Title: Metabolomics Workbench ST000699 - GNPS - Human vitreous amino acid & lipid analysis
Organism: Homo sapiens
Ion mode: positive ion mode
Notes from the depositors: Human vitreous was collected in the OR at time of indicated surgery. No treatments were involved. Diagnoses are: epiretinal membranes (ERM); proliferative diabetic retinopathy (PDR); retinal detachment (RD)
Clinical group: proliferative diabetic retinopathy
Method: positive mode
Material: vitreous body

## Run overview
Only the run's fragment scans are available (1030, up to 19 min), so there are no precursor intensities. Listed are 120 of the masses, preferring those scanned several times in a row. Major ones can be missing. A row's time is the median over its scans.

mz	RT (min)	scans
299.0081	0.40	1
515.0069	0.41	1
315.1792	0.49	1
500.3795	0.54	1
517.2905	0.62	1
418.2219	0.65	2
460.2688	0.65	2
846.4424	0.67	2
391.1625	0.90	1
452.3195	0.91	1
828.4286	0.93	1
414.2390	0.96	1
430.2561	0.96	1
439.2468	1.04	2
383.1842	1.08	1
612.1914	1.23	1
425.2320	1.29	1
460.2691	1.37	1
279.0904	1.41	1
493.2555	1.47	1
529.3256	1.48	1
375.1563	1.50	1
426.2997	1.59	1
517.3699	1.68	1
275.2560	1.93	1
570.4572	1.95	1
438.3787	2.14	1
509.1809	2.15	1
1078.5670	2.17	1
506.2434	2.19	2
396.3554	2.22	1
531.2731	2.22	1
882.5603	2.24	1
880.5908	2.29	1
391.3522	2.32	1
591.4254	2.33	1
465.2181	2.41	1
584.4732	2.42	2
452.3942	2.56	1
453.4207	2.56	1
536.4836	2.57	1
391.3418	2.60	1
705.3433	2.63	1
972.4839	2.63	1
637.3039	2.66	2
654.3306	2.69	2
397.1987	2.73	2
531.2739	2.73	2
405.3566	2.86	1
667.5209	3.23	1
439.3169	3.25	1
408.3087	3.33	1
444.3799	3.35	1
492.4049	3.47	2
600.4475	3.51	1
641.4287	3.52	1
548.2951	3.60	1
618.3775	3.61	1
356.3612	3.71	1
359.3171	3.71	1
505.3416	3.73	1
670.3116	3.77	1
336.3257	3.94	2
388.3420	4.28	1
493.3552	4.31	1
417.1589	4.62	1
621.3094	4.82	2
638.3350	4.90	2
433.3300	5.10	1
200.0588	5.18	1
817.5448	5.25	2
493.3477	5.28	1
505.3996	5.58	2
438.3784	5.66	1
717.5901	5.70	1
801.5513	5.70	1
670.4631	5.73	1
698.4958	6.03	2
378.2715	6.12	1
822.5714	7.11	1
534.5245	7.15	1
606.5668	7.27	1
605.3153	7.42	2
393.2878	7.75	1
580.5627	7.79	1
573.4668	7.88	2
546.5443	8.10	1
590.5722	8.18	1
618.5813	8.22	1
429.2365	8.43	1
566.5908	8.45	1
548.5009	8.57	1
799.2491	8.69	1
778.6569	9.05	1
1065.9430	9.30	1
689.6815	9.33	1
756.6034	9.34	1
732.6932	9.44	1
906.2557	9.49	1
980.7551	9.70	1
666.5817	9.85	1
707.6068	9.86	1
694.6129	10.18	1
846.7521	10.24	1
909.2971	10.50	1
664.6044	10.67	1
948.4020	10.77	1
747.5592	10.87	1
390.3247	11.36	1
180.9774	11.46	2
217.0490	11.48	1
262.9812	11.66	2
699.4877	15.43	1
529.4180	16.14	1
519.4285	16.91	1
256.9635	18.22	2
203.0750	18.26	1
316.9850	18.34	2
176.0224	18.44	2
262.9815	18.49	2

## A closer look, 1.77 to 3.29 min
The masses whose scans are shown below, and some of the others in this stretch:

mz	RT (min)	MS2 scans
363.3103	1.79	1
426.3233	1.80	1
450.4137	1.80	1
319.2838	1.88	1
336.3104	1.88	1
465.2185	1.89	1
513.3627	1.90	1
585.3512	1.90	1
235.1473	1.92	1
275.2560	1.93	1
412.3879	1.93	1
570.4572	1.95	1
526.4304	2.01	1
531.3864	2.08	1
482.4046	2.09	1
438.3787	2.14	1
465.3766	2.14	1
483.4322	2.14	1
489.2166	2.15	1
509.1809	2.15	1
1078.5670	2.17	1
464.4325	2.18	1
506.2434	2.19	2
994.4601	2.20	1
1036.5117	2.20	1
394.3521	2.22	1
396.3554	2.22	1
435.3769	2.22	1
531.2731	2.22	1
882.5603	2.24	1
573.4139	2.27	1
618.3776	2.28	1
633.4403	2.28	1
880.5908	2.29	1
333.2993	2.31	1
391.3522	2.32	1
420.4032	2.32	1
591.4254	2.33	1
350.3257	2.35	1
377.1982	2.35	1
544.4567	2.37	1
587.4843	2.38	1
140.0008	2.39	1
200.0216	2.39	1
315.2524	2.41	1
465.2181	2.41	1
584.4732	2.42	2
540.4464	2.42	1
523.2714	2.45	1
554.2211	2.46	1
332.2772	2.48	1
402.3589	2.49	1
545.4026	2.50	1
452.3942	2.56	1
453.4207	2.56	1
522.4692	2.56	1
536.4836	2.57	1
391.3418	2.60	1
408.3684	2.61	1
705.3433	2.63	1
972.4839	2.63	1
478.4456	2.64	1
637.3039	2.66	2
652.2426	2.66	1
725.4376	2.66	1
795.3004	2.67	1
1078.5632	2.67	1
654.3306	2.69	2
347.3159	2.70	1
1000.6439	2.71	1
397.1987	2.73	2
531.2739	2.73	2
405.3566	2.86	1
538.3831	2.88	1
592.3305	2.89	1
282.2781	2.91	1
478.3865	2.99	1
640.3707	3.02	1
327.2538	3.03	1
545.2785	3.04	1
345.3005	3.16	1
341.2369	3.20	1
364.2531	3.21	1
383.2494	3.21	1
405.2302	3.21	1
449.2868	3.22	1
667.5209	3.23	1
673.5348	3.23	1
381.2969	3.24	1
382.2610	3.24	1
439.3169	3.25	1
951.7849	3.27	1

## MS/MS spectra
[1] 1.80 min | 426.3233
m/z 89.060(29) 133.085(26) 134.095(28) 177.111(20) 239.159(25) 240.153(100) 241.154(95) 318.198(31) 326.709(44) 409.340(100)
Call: Best ion formula, uncertain: C24H44NO5+. The call may need more than this one scan. Some main peaks are unassigned, so the spectrum may be mixed.

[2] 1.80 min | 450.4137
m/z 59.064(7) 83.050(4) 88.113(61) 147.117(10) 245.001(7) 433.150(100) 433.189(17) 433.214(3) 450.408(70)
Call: Low-mass fragments fit 147.117 C11H15+, 88.113 C5H14N+. Formula: undetermined. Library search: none.

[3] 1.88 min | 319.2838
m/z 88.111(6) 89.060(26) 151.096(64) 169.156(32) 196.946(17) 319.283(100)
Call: Likely formula C18H38O4 ([M+H]+, ion C18H39O4+). Confidence 0.81.
Fragment ions: m/z 319.283 precursor; m/z 151.096 C6H15O4+ (C12H24 lost)

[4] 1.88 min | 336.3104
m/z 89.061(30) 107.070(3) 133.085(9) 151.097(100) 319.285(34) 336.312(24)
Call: Elutes with scan 3, and the two masses fit one molecule, C18H38O4, as [M+H]+ there and [M+NH4]+ here. [M+NH4]+ of C18H38O4; probably Triethylene Glycol Monododecyl Ether, CCCCCCCCCCCCOCCOCCOCCO or a near isomer. Confidence 0.70.
Fragment ions: m/z 336.312 precursor; m/z 319.285 C18H39O4+ (NH3 lost); m/z 151.097 C6H15O4+ (C12H27N lost)

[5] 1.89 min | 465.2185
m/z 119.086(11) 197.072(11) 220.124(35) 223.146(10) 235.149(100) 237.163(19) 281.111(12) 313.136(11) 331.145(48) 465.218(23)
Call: Candidate ion formulas, none certain: C28H34O4P+ 0.69. The first would be C28H33O4P as [M+H]+. Assuming C28H34O4P+: fragment formulas: 331.145 C19H24O3P+, 235.149 C18H19+, 223.146 C10H24O3P+, 119.086 C9H11+. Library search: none.

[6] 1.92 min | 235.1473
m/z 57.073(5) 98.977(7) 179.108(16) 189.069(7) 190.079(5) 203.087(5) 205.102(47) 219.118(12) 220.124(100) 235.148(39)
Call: Best ion formula, uncertain: C18H19+. Confidence 0.70.
Fragment ions: m/z 235.148 precursor; m/z 220.124 C17H16+•; m/z 219.118 C17H15+ (CH4 lost); m/z 205.102 C16H13+ (C2H6 lost)

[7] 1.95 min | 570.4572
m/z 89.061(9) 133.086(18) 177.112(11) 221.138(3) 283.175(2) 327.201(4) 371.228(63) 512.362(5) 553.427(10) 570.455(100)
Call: Likely formula C29H60O9 ([M+NH4]+, ion C29H64NO9+). Confidence 0.96.
Candidates for C29H60O9 [M+NH4]+, with the chance of each: CCCCCCCCCCCC(C)OCCOCCOCCOCCOCCOCCOCCOCCO 0.23; CCCCCCCCCCCCCOCCOCCOCCOCCOCCOCCOCCOCCO 0.06; CCCCCCC(CCCCCC)OCCOCCOCCOCCOCCOCCOCCOCCO (in silico) 0.03; other 0.68
Fragment ions: m/z 570.455 precursor; m/z 553.427 C29H61O9+ (NH3 lost); m/z 371.228 C16H35O9+ (C13H29N lost); m/z 327.201 C14H31O8+; m/z 221.138 C10H21O5+; m/z 177.112 C8H17O4+; m/z 133.086 C6H13O3+

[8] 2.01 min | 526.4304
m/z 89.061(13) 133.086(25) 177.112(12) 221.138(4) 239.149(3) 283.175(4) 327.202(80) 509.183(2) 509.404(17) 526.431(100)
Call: Likely formula C27H56O8 ([M+NH4]+, ion C27H60NO8+). Confidence 0.92.
Fragment ions: m/z 526.431 precursor; m/z 509.404 C27H57O8+ (NH3 lost); m/z 327.202 C14H31O8+ (C13H29N lost); m/z 283.175 C12H27O7+

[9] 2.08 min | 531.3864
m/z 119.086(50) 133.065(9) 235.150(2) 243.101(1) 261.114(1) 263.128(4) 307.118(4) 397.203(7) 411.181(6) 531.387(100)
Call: Appears at about the same time as scan 8, and together they fit one molecule, C27H56O8, as [M+NH4]+ there and [M+Na]+ here. That would make the ion C27H56NaO8+.
Fragment ions: m/z 531.387 precursor; m/z 133.065 C9H9O+; m/z 119.086 C9H11+

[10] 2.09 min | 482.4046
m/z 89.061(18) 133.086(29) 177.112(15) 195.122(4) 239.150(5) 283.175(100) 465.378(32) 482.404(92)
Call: Likely formula C25H52O7 ([M+NH4]+, ion C25H56NO7+). Confidence 0.94.
Candidates for C25H52O7 [M+NH4]+, with the chance of each: CCCCCCCCCCCCCOCCOCCOCCOCCOCCOCCO 0.22; CCCCCCCCCCCC(C)OCCOCCOCCOCCOCCOCCO (in silico) 0.10; other 0.68
Fragment ions: m/z 482.404 precursor; m/z 465.378 C25H53O7+ (NH3 lost); m/z 283.175 C12H27O7+ (C13H29N lost); m/z 239.150 C10H23O6+

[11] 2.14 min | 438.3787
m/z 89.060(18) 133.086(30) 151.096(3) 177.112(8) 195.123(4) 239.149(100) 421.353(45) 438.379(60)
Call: Likely formula C23H48O6 ([M+NH4]+, ion C23H52NO6+). Confidence 0.98.
Candidates for C23H48O6 [M+NH4]+, with the chance of each: 2-[2-[2-[2-(2-tridecoxyethoxy)ethoxy]ethoxy]ethoxy]ethanol, CCCCCCCCCCCCCOCCOCCOCCOCCOCCO 0.20; CCCCCCCCCCCC(C)OCCOCCOCCOCCOCCO (in silico) 0.08; CC(C)CC(C)CCCC(C)CCOCCOCCOCCOCCOCCO 0.03; other 0.69
Fragment ions: m/z 438.379 precursor; m/z 421.353 C23H49O6+ (NH3 lost); m/z 239.149 C10H23O6+ (C13H29N lost); m/z 195.123 C8H19O5+

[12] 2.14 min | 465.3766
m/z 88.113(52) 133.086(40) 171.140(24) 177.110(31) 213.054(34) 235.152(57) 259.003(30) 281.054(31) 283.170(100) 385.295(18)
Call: Comes out with scan 10, and together they fit one molecule, C25H52O7, as [M+NH4]+ there and [M+H]+ here. That would make the ion C25H53O7+.

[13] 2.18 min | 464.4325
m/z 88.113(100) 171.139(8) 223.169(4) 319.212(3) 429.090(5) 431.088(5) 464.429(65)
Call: Low-mass fragments fit 88.113 C5H14N+. Formula: undetermined. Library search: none.

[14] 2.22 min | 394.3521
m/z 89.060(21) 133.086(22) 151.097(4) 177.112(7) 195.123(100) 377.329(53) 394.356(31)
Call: Likely formula C21H44O5 ([M+NH4]+, ion C21H48NO5+). Confidence 0.95.
Candidates for C21H44O5 [M+NH4]+, with the chance of each: 2-[2-[2-(2-tridecoxyethoxy)ethoxy]ethoxy]ethanol, CCCCCCCCCCCCCOCCOCCOCCOCCO 0.26; 2-[2-[2-[2-(11-methyldodecoxy)ethoxy]ethoxy]ethoxy]ethanol, CC(C)CCCCCCCCCCOCCOCCOCCOCCO 0.03; other 0.71
Fragment ions: m/z 394.356 precursor; m/z 377.329 C21H45O5+ (NH3 lost); m/z 195.123 C8H19O5+ (C13H29N lost); m/z 151.097 C6H15O4+

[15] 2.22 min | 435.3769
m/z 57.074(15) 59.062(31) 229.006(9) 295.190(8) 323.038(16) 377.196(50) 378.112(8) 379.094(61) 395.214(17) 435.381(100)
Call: Best ion formula, uncertain: C23H51N2O5+. Another ion of the same compound would help confirm this.

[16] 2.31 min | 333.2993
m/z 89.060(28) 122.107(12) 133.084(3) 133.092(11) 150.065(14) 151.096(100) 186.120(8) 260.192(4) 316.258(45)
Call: Likely formula C19H40O4 ([M+H]+, ion C19H41O4+). This scan alone may not settle the call. Confidence 0.91.
Candidates for C19H40O4 [M+H]+, with the chance of each: 2-[2-(2-tridecoxyethoxy)ethoxy]ethanol, CCCCCCCCCCCCCOCCOCCOCCO 0.43; 2-[2-[2-(11-methyldodecoxy)ethoxy]ethoxy]ethanol, CC(C)CCCCCCCCCCOCCOCCOCCO 0.03; 2-[2-(2-tridecan-2-yloxyethoxy)ethoxy]ethanol, CCCCCCCCCCCC(C)OCCOCCOCCO 0.03; other 0.51
Fragment ions: m/z 151.096 C6H15O4+ (C13H26 lost)

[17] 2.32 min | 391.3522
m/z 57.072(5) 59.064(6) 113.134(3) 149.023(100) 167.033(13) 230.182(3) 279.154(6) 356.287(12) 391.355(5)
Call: Ion formula C21H47N2O4+; adduct and structure open. Another ion of the same compound would help confirm this.

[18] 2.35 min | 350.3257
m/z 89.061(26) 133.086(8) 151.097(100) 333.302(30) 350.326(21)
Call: Elutes with scan 16, and together they fit one molecule, C19H40O4, as [M+H]+ there and [M+NH4]+ here. Tentatively 2-[2-(2-tridecoxyethoxy)ethoxy]ethanol, CCCCCCCCCCCCCOCCOCCOCCO or a related isomer (C19H40O4, [M+NH4]+). Confidence 0.51.
Fragment ions: m/z 350.326 precursor; m/z 333.302 C19H41O4+ (NH3 lost); m/z 151.097 C6H15O4+ (C13H29N lost)

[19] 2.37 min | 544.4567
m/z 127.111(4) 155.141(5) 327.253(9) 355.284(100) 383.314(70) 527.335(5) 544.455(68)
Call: Likely formula C31H58O6 ([M+NH4]+, ion C31H62NO6+). Confidence 0.99. Likely class: Glycerolipids.
Fragment ions: m/z 544.455 precursor; m/z 383.314 C23H43O4+ (C8H19NO2 lost); m/z 355.284 C21H39O4+ (C10H23NO2 lost); m/z 327.253 C19H35O4+

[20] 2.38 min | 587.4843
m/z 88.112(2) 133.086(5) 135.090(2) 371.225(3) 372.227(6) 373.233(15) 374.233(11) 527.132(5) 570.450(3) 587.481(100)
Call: Low-mass fragments fit 88.112 C5H14N+. Formula: undetermined. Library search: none.

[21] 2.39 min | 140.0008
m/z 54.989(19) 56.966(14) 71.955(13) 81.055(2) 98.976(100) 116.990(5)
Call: Reads as inorganic or metal-containing ion. Confidence 0.80.

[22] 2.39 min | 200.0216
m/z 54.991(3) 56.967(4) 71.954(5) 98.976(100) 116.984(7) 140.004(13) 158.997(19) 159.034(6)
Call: Probably not a sample metabolite as such: calcium adduct ion, CaC6H10NO4+. Confidence 0.80.

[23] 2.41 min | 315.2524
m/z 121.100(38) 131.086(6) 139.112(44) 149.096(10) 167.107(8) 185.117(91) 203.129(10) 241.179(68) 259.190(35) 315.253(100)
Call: Neutral formula C18H34O4 ([M+H]+); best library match Dibutyl sebacate, SMILES CCCCOC(=O)CCCCCCCCC(=O)OCCCC.
Fragment ions: m/z 315.253 precursor; m/z 241.179 C14H25O3+ (C4H10O lost); m/z 185.117 C10H17O3+ (C8H18O lost); m/z 167.107 C10H15O2+; m/z 149.096 C10H13O+; m/z 139.112 C9H15O+ (C9H20O3 lost); m/z 131.086 C10H11+

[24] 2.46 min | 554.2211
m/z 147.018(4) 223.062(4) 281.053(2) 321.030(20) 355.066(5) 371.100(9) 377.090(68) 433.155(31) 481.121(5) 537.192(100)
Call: Formula: undetermined. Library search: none.

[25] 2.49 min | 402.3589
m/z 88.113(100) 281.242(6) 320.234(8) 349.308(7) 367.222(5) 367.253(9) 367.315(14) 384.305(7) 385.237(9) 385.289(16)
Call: Low-mass fragments fit 88.113 C5H14N+. Candidate ion formulas, none certain: C23H48NO4+ 0.20. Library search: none.

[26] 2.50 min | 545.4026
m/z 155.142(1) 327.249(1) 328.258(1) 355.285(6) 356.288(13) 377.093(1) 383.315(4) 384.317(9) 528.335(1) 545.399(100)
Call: Best ion formula, uncertain: C28H58NaO8+. Another ion of the same compound would help confirm this.

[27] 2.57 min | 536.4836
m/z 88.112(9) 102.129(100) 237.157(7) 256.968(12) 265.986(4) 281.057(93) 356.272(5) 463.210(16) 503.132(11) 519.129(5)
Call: Low-mass fragments fit 102.129 C6H16N+, 88.112 C5H14N+. Formula: undetermined. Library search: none.

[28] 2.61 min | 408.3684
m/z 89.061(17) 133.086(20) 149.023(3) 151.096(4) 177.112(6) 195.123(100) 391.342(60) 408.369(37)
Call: Tentatively 2-[2-[2-(2-tetradecoxyethoxy)ethoxy]ethoxy]ethanol, CCCCCCCCCCCCCCOCCOCCOCCOCCO or a related isomer (C22H46O5, [M+NH4]+). Confidence 0.51.
Fragment ions: m/z 408.369 precursor; m/z 391.342 C22H47O5+ (NH3 lost); m/z 195.123 C8H19O5+

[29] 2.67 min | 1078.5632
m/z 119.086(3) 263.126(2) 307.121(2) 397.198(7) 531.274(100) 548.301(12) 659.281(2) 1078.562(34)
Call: Best ion formula, uncertain: C66H80NO12+. Another ion of the same compound would help confirm this. Some main peaks are unassigned, so the spectrum may be mixed.

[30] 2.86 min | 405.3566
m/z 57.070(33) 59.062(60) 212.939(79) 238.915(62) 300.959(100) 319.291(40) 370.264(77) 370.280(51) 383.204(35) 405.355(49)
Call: Ion formula C23H49O5+; adduct and structure open. Another ion of the same compound would help confirm this.

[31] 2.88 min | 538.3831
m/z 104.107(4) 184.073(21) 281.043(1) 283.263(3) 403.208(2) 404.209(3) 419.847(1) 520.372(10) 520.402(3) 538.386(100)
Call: Neutral losses: H2O to 520.372. Low-mass fragments fit 104.107 C5H14NO+. Formula: undetermined. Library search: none.

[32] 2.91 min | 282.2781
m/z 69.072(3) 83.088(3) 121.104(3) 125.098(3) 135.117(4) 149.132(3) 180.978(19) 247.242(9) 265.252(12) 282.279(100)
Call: Ion formula C18H36NO+; adduct and structure open. This scan alone may not settle the call.

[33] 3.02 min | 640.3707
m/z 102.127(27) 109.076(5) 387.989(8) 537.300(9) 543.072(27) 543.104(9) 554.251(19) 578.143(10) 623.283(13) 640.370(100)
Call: Low-mass fragments fit 109.076 C6H9N2+, 102.127 C6H16N+. Formula: undetermined. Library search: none.

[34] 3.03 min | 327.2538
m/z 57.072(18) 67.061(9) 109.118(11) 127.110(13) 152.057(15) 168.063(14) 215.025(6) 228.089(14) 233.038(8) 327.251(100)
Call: Best ion formula, uncertain: C19H35O4+. This scan alone may not settle the call.

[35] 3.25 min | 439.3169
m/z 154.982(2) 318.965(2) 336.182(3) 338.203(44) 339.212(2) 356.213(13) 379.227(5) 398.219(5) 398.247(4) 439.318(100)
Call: Best ion formula, uncertain: C27H44NaO3+. Another ion of the same compound would help confirm this.

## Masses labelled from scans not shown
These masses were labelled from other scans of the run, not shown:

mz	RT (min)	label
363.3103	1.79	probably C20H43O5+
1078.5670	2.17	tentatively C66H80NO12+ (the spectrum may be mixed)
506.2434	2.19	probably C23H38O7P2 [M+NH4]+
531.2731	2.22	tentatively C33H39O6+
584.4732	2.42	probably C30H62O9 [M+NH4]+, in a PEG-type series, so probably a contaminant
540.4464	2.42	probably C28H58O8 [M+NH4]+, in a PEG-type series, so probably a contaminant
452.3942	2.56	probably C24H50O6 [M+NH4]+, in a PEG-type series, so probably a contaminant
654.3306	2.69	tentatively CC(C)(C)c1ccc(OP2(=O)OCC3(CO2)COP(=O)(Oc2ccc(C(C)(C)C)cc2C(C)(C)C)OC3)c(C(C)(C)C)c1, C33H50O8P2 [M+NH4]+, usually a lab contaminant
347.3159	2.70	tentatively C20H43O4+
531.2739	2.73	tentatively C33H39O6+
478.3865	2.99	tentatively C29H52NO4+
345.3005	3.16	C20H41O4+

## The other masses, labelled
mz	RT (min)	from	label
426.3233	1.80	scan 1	tentatively C24H44NO5+ (the spectrum may be mixed)
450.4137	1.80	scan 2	unknown
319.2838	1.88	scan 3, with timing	probably [M+H]+ of the molecule that gives 336.3104 (likely Triethylene Glycol Monododecyl Ether or an isomer), usually a lab contaminant
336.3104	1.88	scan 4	likely Triethylene Glycol Monododecyl Ether or an isomer, C18H38O4 [M+NH4]+, usually a lab contaminant
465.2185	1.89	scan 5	unknown
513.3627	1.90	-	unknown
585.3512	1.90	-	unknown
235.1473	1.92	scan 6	tentatively C18H19+
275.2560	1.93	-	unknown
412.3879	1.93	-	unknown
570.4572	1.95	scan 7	probably C29H60O9 [M+NH4]+, in a PEG-type series, so probably a contaminant
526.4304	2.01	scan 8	probably C27H56O8 [M+NH4]+, in a PEG-type series, so probably a contaminant
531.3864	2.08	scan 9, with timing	probably [M+Na]+ of the molecule that gives 526.4304 (C27H56O8), in a PEG-type series, so probably a contaminant
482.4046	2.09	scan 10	probably C25H52O7 [M+NH4]+, in a PEG-type series, so probably a contaminant
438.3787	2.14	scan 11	probably C23H48O6 [M+NH4]+, in a PEG-type series, so probably a contaminant
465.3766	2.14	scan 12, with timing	probably [M+H]+ of the molecule that gives 482.4046 (C25H52O7), in a PEG-type series, so probably a contaminant
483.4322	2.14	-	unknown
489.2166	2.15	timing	probably [M+H]+ of the molecule that gives 506.2434 (C23H38O7P2)
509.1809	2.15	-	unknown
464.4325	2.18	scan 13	unknown
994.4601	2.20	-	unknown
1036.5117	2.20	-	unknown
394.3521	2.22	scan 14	probably C21H44O5 [M+NH4]+, in a PEG-type series, so probably a contaminant
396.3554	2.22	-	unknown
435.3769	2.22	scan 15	tentatively C23H51N2O5+
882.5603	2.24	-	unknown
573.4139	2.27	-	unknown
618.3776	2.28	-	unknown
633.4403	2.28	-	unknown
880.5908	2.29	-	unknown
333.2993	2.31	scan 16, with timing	probably [M+H]+ of the molecule that gives 350.3257 (tentatively 2-[2-(2-tridecoxyethoxy)ethoxy]ethanol or an isomer), usually a lab contaminant
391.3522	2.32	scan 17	probably C21H47N2O4+
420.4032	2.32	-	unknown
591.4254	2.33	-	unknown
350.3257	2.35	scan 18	tentatively 2-[2-(2-tridecoxyethoxy)ethoxy]ethanol or an isomer, C19H40O4 [M+NH4]+, usually a lab contaminant
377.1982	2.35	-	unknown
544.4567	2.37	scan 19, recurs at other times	probably C31H58O6 [M+NH4]+ (perhaps background, or a peak's tail)
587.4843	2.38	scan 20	unknown
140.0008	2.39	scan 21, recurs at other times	probably an inorganic or metal-containing ion (perhaps background, or a peak's tail)
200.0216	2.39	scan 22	probably a calcium adduct ion
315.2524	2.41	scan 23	putatively Dibutyl sebacate, C18H34O4 [M+H]+, usually a lab contaminant
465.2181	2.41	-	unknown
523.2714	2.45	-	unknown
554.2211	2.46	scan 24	unknown
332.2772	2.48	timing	probably [M+NH4]+ of the molecule that gives 315.2524 (putatively Dibutyl sebacate), usually a lab contaminant
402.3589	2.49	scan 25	unknown
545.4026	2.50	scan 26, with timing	probably [M+Na]+ of the molecule that gives 540.4464 (C28H58O8), in a PEG-type series, so probably a contaminant
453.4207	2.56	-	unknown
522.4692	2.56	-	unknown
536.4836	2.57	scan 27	unknown
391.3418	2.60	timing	probably [M+H]+ of the molecule that gives 408.3684 (C22H46O5), usually a lab contaminant
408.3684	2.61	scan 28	tentatively 2-[2-[2-(2-tetradecoxyethoxy)ethoxy]ethoxy]ethanol or an isomer, C22H46O5 [M+NH4]+, usually a lab contaminant
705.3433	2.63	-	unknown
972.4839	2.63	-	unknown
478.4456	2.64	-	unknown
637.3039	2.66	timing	probably [M+H]+ of the molecule that gives 654.3306 (C33H50O8P2), usually a lab contaminant
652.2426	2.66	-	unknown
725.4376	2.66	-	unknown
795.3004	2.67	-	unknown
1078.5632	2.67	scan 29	tentatively C66H80NO12+ (the spectrum may be mixed)
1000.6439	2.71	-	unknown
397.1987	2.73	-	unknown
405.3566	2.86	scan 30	probably C23H49O5+
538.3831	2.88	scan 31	unknown
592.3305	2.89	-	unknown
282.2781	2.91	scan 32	probably C18H36NO+
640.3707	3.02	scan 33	unknown
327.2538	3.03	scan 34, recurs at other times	tentatively C19H35O4+ (perhaps background, or a peak's tail)
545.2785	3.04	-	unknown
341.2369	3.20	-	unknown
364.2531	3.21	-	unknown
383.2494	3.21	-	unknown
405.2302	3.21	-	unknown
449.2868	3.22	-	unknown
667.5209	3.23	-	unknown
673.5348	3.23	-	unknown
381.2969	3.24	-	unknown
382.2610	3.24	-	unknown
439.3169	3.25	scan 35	tentatively C27H44NaO3+
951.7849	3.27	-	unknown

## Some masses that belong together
- At 1.88 min, 2 masses probably come from one molecule, likely Triethylene Glycol Monododecyl Ether or an isomer (C18H38O4), usually a lab contaminant: 336.3104 [M+NH4]+ and 319.2838 [M+H]+.
- At 2.01 min, 2 masses probably come from one molecule, C27H56O8, in a PEG-type series, so probably a contaminant: 526.4304 [M+NH4]+ and 531.3864 [M+Na]+.
- At 2.09 min, 2 masses probably come from one molecule, C25H52O7, in a PEG-type series, so probably a contaminant: 482.4046 [M+NH4]+ and 465.3766 [M+H]+.
- At 2.19 min, 2 masses probably come from one molecule, C23H38O7P2: 506.2434 [M+NH4]+ and 489.2166 [M+H]+.
- At 2.35 min, 2 masses probably come from one molecule, tentatively 2-[2-(2-tridecoxyethoxy)ethoxy]ethanol or an isomer (C19H40O4), usually a lab contaminant: 350.3257 [M+NH4]+ and 333.2993 [M+H]+.
- At 2.41 min, 2 masses probably come from one molecule, putatively Dibutyl sebacate (C18H34O4), usually a lab contaminant: 315.2524 [M+H]+ and 332.2772 [M+NH4]+.
- At 2.42 min, 2 masses probably come from one molecule, C28H58O8, in a PEG-type series, so probably a contaminant: 540.4464 [M+NH4]+ and 545.4026 [M+Na]+.
- At 2.61 min, 2 masses probably come from one molecule, tentatively 2-[2-[2-(2-tetradecoxyethoxy)ethoxy]ethoxy]ethanol or an isomer (C22H46O5), usually a lab contaminant: 408.3684 [M+NH4]+ and 391.3418 [M+H]+.
- At 2.69 min, 2 masses probably come from one molecule, tentatively CC(C)(C)c1ccc(OP2(=O)OCC3(CO2)COP(=O)(Oc2ccc(C(C)(C)C)cc2C(C)(C)C)OC3)c(C(C)(C)C)c1 (C33H50O8P2), usually a lab contaminant: 654.3306 [M+NH4]+ and 637.3039 [M+H]+.